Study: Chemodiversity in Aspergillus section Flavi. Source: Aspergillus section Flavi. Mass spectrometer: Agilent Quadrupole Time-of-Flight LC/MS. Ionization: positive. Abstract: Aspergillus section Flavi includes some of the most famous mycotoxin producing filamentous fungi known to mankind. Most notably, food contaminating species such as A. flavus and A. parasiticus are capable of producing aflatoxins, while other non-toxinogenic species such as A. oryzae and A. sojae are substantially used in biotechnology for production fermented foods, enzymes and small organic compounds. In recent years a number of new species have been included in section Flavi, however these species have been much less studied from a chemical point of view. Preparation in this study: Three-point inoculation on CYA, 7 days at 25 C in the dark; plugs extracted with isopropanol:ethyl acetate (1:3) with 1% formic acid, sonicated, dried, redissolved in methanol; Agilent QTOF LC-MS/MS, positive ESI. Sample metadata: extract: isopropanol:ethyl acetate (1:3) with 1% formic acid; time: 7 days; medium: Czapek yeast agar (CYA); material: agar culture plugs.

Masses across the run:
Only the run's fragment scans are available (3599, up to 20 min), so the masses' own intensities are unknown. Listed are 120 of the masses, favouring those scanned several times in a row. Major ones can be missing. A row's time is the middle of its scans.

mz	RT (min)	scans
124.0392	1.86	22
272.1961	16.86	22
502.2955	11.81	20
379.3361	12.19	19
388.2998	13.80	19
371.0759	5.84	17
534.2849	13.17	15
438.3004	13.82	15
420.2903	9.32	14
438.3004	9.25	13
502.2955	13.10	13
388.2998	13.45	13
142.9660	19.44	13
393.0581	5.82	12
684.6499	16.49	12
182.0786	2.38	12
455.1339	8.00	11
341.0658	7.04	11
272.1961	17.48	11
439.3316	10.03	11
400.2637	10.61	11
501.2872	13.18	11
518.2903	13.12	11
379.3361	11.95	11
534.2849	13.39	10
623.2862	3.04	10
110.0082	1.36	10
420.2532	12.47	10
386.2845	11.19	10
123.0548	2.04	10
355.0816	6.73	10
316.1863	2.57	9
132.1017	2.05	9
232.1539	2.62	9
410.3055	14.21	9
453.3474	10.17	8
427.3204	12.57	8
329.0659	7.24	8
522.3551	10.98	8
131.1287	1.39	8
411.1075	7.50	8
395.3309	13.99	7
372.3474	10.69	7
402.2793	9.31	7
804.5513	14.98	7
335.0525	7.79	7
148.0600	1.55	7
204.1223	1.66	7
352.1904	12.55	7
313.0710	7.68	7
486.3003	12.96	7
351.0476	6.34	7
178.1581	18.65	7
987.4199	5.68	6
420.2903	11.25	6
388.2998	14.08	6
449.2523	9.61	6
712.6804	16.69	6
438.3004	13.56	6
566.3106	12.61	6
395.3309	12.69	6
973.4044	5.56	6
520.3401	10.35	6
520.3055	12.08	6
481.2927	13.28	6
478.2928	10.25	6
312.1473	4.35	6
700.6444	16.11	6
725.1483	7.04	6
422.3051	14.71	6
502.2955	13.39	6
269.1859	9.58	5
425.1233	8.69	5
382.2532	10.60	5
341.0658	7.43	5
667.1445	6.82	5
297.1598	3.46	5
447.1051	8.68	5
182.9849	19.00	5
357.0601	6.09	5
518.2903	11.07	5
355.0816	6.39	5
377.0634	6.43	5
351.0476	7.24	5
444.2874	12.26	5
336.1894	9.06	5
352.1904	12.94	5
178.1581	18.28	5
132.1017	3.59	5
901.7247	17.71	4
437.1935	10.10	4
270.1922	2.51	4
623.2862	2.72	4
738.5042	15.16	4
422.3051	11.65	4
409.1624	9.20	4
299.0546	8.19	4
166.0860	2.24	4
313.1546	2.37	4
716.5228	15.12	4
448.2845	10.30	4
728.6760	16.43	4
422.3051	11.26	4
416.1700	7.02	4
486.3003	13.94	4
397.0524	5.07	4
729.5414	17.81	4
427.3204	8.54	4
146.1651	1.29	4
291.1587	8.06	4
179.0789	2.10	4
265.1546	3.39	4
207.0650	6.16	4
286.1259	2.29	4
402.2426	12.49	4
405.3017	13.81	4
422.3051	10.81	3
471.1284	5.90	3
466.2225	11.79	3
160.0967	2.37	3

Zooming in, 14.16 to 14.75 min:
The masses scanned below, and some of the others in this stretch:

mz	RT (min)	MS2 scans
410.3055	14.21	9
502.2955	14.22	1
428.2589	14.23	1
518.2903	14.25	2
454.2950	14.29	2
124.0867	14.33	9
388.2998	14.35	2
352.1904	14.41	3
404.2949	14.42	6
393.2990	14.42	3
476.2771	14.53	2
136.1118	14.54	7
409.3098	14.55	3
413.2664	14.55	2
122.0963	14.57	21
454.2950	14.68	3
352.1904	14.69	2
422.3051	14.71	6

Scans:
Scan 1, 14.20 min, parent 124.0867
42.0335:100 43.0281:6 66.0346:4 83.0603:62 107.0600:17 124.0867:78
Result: Composition C6H10N3+; not identified further. Confidence 1.00.
Annotated peaks: 42.0335: C2H4N+ loss of C4H6N2 | 66.0346: C4H4N+ loss of C2H6N2 | 83.0603: C4H7N2+ loss of C2H3N | 107.0600: C6H7N2+ loss of NH3 | 124.0867: C6H10N3+ precursor

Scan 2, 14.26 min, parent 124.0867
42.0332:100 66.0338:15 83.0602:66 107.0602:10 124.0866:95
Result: Composition C6H10N3+; not identified further. Confidence 1.00.
Annotated peaks: 42.0332: C2H4N+ loss of C4H6N2 | 66.0338: C4H4N+ loss of C2H6N2 | 83.0602: C4H7N2+ loss of C2H3N | 107.0602: C6H7N2+ loss of NH3 | 124.0866: C6H10N3+ precursor

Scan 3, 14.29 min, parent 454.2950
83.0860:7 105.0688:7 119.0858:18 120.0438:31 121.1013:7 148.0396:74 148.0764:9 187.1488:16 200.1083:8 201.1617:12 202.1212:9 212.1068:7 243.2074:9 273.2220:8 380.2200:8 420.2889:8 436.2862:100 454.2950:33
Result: Best ion formula, uncertain: C28H40NO4+.

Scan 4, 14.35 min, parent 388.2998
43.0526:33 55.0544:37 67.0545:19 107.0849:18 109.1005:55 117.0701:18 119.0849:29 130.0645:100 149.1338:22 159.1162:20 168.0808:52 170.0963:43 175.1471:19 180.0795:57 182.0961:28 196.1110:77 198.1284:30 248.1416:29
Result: Likely formula C28H37N ([M+H]+, ion C28H38N+). This scan alone may not settle the call. Confidence 0.70.
Annotated peaks: 55.0544: C4H7+ | 67.0545: C5H7+ | 107.0849: C8H11+ | 109.1005: C8H13+ | 117.0701: C9H9+ | 119.0849: C9H11+ | 130.0645: C9H8N+ | 159.1162: C12H15+ | 168.0808: C12H10N+ | 170.0963: C12H12N+ | 175.1471: C13H19+ | 180.0795: C13H10N+ | 182.0961: C13H12N+ | 196.1110: C14H14N+ loss of C14H24

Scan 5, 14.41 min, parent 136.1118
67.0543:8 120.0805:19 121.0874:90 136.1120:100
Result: Composition C9H14N+; not identified further. This scan alone may not settle the call. Confidence 0.98.
Annotated peaks: 67.0543: C5H7+ loss of C4H7N | 120.0805: C8H10N+ loss of CH4 | 121.0874: C8H11N+• | 136.1120: C9H14N+ precursor

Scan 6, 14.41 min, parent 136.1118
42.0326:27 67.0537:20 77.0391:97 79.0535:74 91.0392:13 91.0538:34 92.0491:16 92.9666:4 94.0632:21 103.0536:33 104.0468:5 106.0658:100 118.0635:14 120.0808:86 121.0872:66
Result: Composition C9H14N+; not identified further. This scan alone may not settle the call. Confidence 0.98.
Annotated peaks: 67.0537: C5H7+ loss of C4H7N | 77.0391: C6H5+ loss of C3H9N | 79.0535: C6H7+ loss of C3H7N | 91.0538: C7H7+ loss of C2H7N | 92.0491: C6H6N+ loss of C3H8 | 106.0658: C7H8N+ loss of C2H6 | 120.0808: C8H10N+ loss of CH4

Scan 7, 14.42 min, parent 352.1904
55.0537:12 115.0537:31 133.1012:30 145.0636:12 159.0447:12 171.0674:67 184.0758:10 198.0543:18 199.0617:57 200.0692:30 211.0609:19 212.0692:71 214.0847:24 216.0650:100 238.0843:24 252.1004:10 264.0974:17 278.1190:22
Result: Best ion formula, uncertain: C22H26NO3+. Confidence 0.81.
Annotated peaks: 55.0537: C4H7+ | 115.0537: C9H7+ | 133.1012: C10H13+ | 145.0636: C10H9O+ | 159.0447: C10H7O2+ loss of C12H19NO | 171.0674: C11H9NO+• | 184.0758: C12H10NO+ loss of C10H16O2 | 198.0543: C12H8NO2+ loss of C10H18O | 199.0617: C12H9NO2+• | 212.0692: C13H10NO2+ loss of C9H16O | 216.0650: C12H10NO3+ loss of C10H16 | 252.1004: C16H14NO2+ loss of C6H12O

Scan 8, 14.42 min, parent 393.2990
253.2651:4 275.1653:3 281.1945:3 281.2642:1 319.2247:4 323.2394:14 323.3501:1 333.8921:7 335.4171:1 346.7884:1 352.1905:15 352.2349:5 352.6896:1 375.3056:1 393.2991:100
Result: Best ion formula, uncertain: C24H41O4+. This scan alone may not settle the call.

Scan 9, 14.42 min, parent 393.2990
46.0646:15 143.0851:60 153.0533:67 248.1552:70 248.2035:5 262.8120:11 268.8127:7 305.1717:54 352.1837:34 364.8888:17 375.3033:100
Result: Composition C24H41O4+; not identified further. This scan alone may not settle the call. Some main peaks are unassigned, so the spectrum may be mixed.

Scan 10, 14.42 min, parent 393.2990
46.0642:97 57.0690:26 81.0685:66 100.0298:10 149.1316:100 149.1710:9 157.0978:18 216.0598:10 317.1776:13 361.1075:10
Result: Best ion formula, uncertain: C24H41O4+.

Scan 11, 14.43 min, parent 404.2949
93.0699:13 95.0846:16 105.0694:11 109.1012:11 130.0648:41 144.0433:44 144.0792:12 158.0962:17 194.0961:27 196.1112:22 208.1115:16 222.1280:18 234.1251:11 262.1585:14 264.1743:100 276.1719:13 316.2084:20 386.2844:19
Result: Likely formula C28H37NO ([M+H]+, ion C28H38NO+). Confidence 0.86.
Annotated peaks: 93.0699: C7H9+ | 95.0846: C7H11+ | 105.0694: C8H9+ | 109.1012: C8H13+ | 130.0648: C9H8N+ | 144.0433: C9H6NO+ | 158.0962: C11H12N+ | 194.0961: C14H12N+ | 196.1112: C14H14N+ | 208.1115: C15H14N+ loss of C13H24O | 222.1280: C16H16N+ loss of C12H22O | 262.1585: C19H20N+ loss of C9H18O | 264.1743: C19H22N+ loss of C9H16O | 386.2844: C28H36N+ loss of H2O
Candidates for C28H37NO [M+H]+, with the chance of each: C=C(C)C1=C(c2c[nH]c3ccccc23)C2C(C)CCC3(C)C(C)CCC(O)C23CC1: 13% | CC1CCC2(C)C(C)CCC(O)C23CCC2=C(c4c[nH]c5cccc(c45)C2(C)C)C13: 3% | other: 84%

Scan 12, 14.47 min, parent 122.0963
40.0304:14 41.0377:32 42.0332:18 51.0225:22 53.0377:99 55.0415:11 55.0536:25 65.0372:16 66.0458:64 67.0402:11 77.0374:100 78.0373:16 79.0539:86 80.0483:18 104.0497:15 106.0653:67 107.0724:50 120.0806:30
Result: Composition C8H12N+; not identified further. Confidence 1.00. Class: Pyridines and derivatives.
Annotated peaks: 41.0377: C3H5+ loss of C5H7N | 42.0332: C2H4N+ loss of C6H8 | 51.0225: C4H3+ loss of C4H9N | 53.0377: C4H5+ loss of C4H7N | 55.0536: C4H7+ loss of C4H5N | 79.0539: C6H7+ loss of C2H5N | 80.0483: C5H6N+ loss of C3H6 | 106.0653: C7H8N+ loss of CH4 | 107.0724: C7H9N+•

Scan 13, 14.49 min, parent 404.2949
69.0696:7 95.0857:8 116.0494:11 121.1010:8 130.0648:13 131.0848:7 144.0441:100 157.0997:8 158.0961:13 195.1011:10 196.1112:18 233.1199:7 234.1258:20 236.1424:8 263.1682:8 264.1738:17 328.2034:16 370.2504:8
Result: Likely formula C28H37NO ([M+H]+, ion C28H38NO+). This scan alone may not settle the call. Confidence 0.82.
Annotated peaks: 69.0696: C5H9+ | 95.0857: C7H11+ | 116.0494: C8H6N+ | 121.1010: C9H13+ | 130.0648: C9H8N+ | 131.0848: C10H11+ | 144.0441: C9H6NO+ | 158.0961: C11H12N+ | 196.1112: C14H14N+ | 236.1424: C17H18N+ loss of C11H20O | 264.1738: C19H22N+ loss of C9H16O
Candidates for C28H37NO [M+H]+, with the chance of each: C=C(C)C1=C(c2c[nH]c3ccccc23)C2C(C)CCC3(C)C(C)CCC(O)C23CC1: 11% | CC1CCC2(C)C(C)CCC(O)C23CCC2=C(c4c[nH]c5cccc(c45)C2(C)C)C13: 3% | other: 86%

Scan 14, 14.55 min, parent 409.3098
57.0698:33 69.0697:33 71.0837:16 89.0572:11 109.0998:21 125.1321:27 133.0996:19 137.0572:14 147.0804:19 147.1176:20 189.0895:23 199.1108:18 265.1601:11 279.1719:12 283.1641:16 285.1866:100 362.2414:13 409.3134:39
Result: Best ion formula, uncertain: C28H41O2+. This scan alone may not settle the call.

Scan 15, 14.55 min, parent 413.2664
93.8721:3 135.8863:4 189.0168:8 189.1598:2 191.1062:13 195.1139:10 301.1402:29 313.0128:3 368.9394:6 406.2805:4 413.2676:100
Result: [M+Na]+ of C24H38O4; a weak lead is Dioctyl Phthalate, CCCCCCCCOC(=O)c1ccccc1C(=O)OCCCCCCCC or something close to it. Confidence 0.61. Class: Benzene and substituted derivatives.
Annotated peaks: 191.1062: C12H15O2+ | 301.1402: C16H22NaO4+ loss of C8H16 | 413.2676: C24H38NaO4+ precursor

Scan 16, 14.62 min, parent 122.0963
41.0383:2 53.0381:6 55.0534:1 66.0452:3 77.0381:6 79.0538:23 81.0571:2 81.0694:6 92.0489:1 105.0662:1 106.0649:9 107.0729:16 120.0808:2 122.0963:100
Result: Likely formula C8H11N ([M+H]+, ion C8H12N+). Confidence 0.98.
Annotated peaks: 41.0383: C3H5+ loss of C5H7N | 53.0381: C4H5+ loss of C4H7N | 55.0534: C4H7+ loss of C4H5N | 77.0381: C6H5+ loss of C2H7N | 79.0538: C6H7+ loss of C2H5N | 81.0694: C6H9+ loss of C2H3N | 92.0489: C6H6N+ loss of C2H6 | 106.0649: C7H8N+ loss of CH4 | 107.0729: C7H9N+• | 122.0963: C8H12N+ precursor
Candidates for C8H11N [M+H]+, with the chance of each: 2,4,6-Trimethylpyridine, Cc1cc(C)nc(C)c1: 48% | 2,3,6-trimethylpyridine, Cc1ccc(C)c(C)n1: 6% | other: 46%

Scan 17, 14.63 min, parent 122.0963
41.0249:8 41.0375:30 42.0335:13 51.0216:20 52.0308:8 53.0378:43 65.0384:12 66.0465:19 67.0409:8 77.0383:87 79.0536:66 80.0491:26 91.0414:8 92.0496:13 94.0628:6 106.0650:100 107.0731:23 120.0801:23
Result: Likely formula C8H11N ([M+H]+, ion C8H12N+). Confidence 0.99.
Annotated peaks: 41.0375: C3H5+ loss of C5H7N | 42.0335: C2H4N+ loss of C6H8 | 53.0378: C4H5+ loss of C4H7N | 65.0384: C5H5+ loss of C3H7N | 77.0383: C6H5+ loss of C2H7N | 79.0536: C6H7+ loss of C2H5N | 80.0491: C5H6N+ loss of C3H6 | 92.0496: C6H6N+ loss of C2H6 | 106.0650: C7H8N+ loss of CH4 | 107.0731: C7H9N+•
Candidates for C8H11N [M+H]+, with the chance of each: 2,4,6-Trimethylpyridine, Cc1cc(C)nc(C)c1: 28% | 2,3,6-trimethylpyridine, Cc1ccc(C)c(C)n1: 6% | 2,3,5-Trimethylpyridine, Cc1cnc(C)c(C)c1: 4% | other: 62%

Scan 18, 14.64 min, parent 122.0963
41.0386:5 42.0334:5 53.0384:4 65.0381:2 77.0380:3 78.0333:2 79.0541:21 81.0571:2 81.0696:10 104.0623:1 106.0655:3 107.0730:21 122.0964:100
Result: Composition C8H12N+; not identified further. Confidence 1.00. Class: Pyridines and derivatives.
Annotated peaks: 41.0386: C3H5+ loss of C5H7N | 42.0334: C2H4N+ loss of C6H8 | 53.0384: C4H5+ loss of C4H7N | 65.0381: C5H5+ loss of C3H7N | 77.0380: C6H5+ loss of C2H7N | 78.0333: C5H4N+ loss of C3H8 | 79.0541: C6H7+ loss of C2H5N | 81.0696: C6H9+ loss of C2H3N | 106.0655: C7H8N+ loss of CH4 | 107.0730: C7H9N+• | 122.0964: C8H12N+ precursor

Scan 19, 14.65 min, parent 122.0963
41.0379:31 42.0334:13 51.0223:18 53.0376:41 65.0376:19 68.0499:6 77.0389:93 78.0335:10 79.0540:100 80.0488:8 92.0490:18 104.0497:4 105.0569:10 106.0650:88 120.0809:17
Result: Likely formula C8H11N ([M+H]+, ion C8H12N+). Confidence 0.99. Class: Pyridines and derivatives.
Annotated peaks: 41.0379: C3H5+ loss of C5H7N | 42.0334: C2H4N+ loss of C6H8 | 51.0223: C4H3+ loss of C4H9N | 53.0376: C4H5+ loss of C4H7N | 65.0376: C5H5+ loss of C3H7N | 68.0499: C4H6N+ loss of C4H6 | 77.0389: C6H5+ loss of C2H7N | 78.0335: C5H4N+ loss of C3H8 | 79.0540: C6H7+ loss of C2H5N | 80.0488: C5H6N+ loss of C3H6 | 92.0490: C6H6N+ loss of C2H6 | 106.0650: C7H8N+ loss of CH4
Candidates for C8H11N [M+H]+, with the chance of each: 2,4,6-Trimethylpyridine, Cc1cc(C)nc(C)c1: 28% | 2,3,6-trimethylpyridine, Cc1ccc(C)c(C)n1: 6% | 2,3,5-Trimethylpyridine, Cc1cnc(C)c(C)c1: 4% | other: 62%

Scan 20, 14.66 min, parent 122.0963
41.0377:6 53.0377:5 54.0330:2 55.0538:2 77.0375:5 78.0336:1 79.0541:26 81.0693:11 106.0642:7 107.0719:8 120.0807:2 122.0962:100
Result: Composition C8H12N+; not identified further. Confidence 1.00.
Annotated peaks: 41.0377: C3H5+ loss of C5H7N | 53.0377: C4H5+ loss of C4H7N | 54.0330: C3H4N+ loss of C5H8 | 55.0538: C4H7+ loss of C4H5N | 77.0375: C6H5+ loss of C2H7N | 78.0336: C5H4N+ loss of C3H8 | 79.0541: C6H7+ loss of C2H5N | 81.0693: C6H9+ loss of C2H3N | 106.0642: C7H8N+ loss of CH4 | 107.0719: C7H9N+• | 122.0962: C8H12N+ precursor

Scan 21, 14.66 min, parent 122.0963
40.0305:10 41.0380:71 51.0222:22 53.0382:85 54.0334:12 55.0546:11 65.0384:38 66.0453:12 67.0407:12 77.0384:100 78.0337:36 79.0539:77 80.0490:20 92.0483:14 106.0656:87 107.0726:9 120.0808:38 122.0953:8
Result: Composition C8H12N+; not identified further. Confidence 1.00. Class: Pyridines and derivatives.
Annotated peaks: 41.0380: C3H5+ loss of C5H7N | 51.0222: C4H3+ loss of C4H9N | 53.0382: C4H5+ loss of C4H7N | 54.0334: C3H4N+ loss of C5H8 | 55.0546: C4H7+ loss of C4H5N | 65.0384: C5H5+ loss of C3H7N | 77.0384: C6H5+ loss of C2H7N | 78.0337: C5H4N+ loss of C3H8 | 79.0539: C6H7+ loss of C2H5N | 80.0490: C5H6N+ loss of C3H6 | 92.0483: C6H6N+ loss of C2H6 | 106.0656: C7H8N+ loss of CH4 | 122.0953: C8H12N+ precursor

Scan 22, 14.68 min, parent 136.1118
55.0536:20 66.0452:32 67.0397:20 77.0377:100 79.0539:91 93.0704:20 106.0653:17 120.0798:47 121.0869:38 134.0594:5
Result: Composition C9H14N+; not identified further. Confidence 1.00.
Annotated peaks: 55.0536: C4H7+ loss of C5H7N | 77.0377: C6H5+ loss of C3H9N | 79.0539: C6H7+ loss of C3H7N | 93.0704: C7H9+ loss of C2H5N | 106.0653: C7H8N+ loss of C2H6 | 120.0798: C8H10N+ loss of CH4

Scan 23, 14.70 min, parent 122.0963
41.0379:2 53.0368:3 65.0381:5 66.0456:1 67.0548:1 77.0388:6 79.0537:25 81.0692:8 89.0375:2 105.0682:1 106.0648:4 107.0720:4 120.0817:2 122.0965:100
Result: Composition C8H12N+; not identified further. Confidence 1.00. Class: Pyridines and derivatives.
Annotated peaks: 41.0379: C3H5+ loss of C5H7N | 65.0381: C5H5+ loss of C3H7N | 67.0548: C5H7+ loss of C3H5N | 77.0388: C6H5+ loss of C2H7N | 79.0537: C6H7+ loss of C2H5N | 81.0692: C6H9+ loss of C2H3N | 106.0648: C7H8N+ loss of CH4 | 107.0720: C7H9N+• | 122.0965: C8H12N+ precursor

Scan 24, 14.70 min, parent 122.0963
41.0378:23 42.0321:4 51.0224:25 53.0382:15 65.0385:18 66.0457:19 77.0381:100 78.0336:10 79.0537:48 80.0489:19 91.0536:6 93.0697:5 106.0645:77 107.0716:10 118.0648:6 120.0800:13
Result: Likely formula C8H11N ([M+H]+, ion C8H12N+). Confidence 1.00. Class: Pyridines and derivatives.
Annotated peaks: 41.0378: C3H5+ loss of C5H7N | 51.0224: C4H3+ loss of C4H9N | 53.0382: C4H5+ loss of C4H7N | 65.0385: C5H5+ loss of C3H7N | 77.0381: C6H5+ loss of C2H7N | 78.0336: C5H4N+ loss of C3H8 | 79.0537: C6H7+ loss of C2H5N | 80.0489: C5H6N+ loss of C3H6 | 91.0536: C7H7+ loss of CH5N | 93.0697: C7H9+ loss of CH3N | 106.0645: C7H8N+ loss of CH4
Candidates for C8H11N [M+H]+, with the chance of each: 2,4,6-Trimethylpyridine, Cc1cc(C)nc(C)c1: 28% | 2,3,6-trimethylpyridine, Cc1ccc(C)c(C)n1: 6% | 2,3,5-Trimethylpyridine, Cc1cnc(C)c(C)c1: 4% | other: 62%

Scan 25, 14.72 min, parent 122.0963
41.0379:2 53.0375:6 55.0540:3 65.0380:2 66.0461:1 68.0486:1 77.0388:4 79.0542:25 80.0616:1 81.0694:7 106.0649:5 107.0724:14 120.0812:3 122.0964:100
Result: Likely formula C8H11N ([M+H]+, ion C8H12N+). Confidence 0.98. Class: Pyridines and derivatives.
Annotated peaks: 41.0379: C3H5+ loss of C5H7N | 55.0540: C4H7+ loss of C4H5N | 65.0380: C5H5+ loss of C3H7N | 68.0486: C4H6N+ loss of C4H6 | 77.0388: C6H5+ loss of C2H7N | 79.0542: C6H7+ loss of C2H5N | 81.0694: C6H9+ loss of C2H3N | 106.0649: C7H8N+ loss of CH4 | 107.0724: C7H9N+• | 122.0964: C8H12N+ precursor
Candidates for C8H11N [M+H]+, with the chance of each: 2,4,6-Trimethylpyridine, Cc1cc(C)nc(C)c1: 48% | 2,3,6-trimethylpyridine, Cc1ccc(C)c(C)n1: 6% | other: 46%

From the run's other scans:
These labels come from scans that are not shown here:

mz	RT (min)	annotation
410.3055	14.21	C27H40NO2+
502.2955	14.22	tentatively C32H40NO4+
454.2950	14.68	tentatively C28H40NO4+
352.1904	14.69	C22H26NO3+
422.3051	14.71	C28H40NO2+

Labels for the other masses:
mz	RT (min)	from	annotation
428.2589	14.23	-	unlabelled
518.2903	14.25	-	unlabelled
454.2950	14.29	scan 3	tentatively C28H40NO4+
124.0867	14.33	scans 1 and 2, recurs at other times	C6H10N3+ (perhaps background, or a peak's tail)
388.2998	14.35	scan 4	probably C28H37N [M+H]+
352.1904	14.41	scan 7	tentatively C22H26NO3+
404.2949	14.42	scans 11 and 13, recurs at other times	probably C28H37NO [M+H]+ (perhaps background, or a peak's tail)
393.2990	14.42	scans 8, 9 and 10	tentatively C24H41O4+
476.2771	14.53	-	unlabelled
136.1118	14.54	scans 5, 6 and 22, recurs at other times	probably C9H14N+ (perhaps background, or a peak's tail)
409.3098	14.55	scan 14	tentatively C28H41O2+
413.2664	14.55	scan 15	tentatively Dioctyl Phthalate or an isomer, C24H38O4 [M+Na]+, usually a lab contaminant
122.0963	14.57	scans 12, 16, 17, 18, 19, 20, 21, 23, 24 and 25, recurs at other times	probably C8H11N [M+H]+ (perhaps background, or a peak's tail)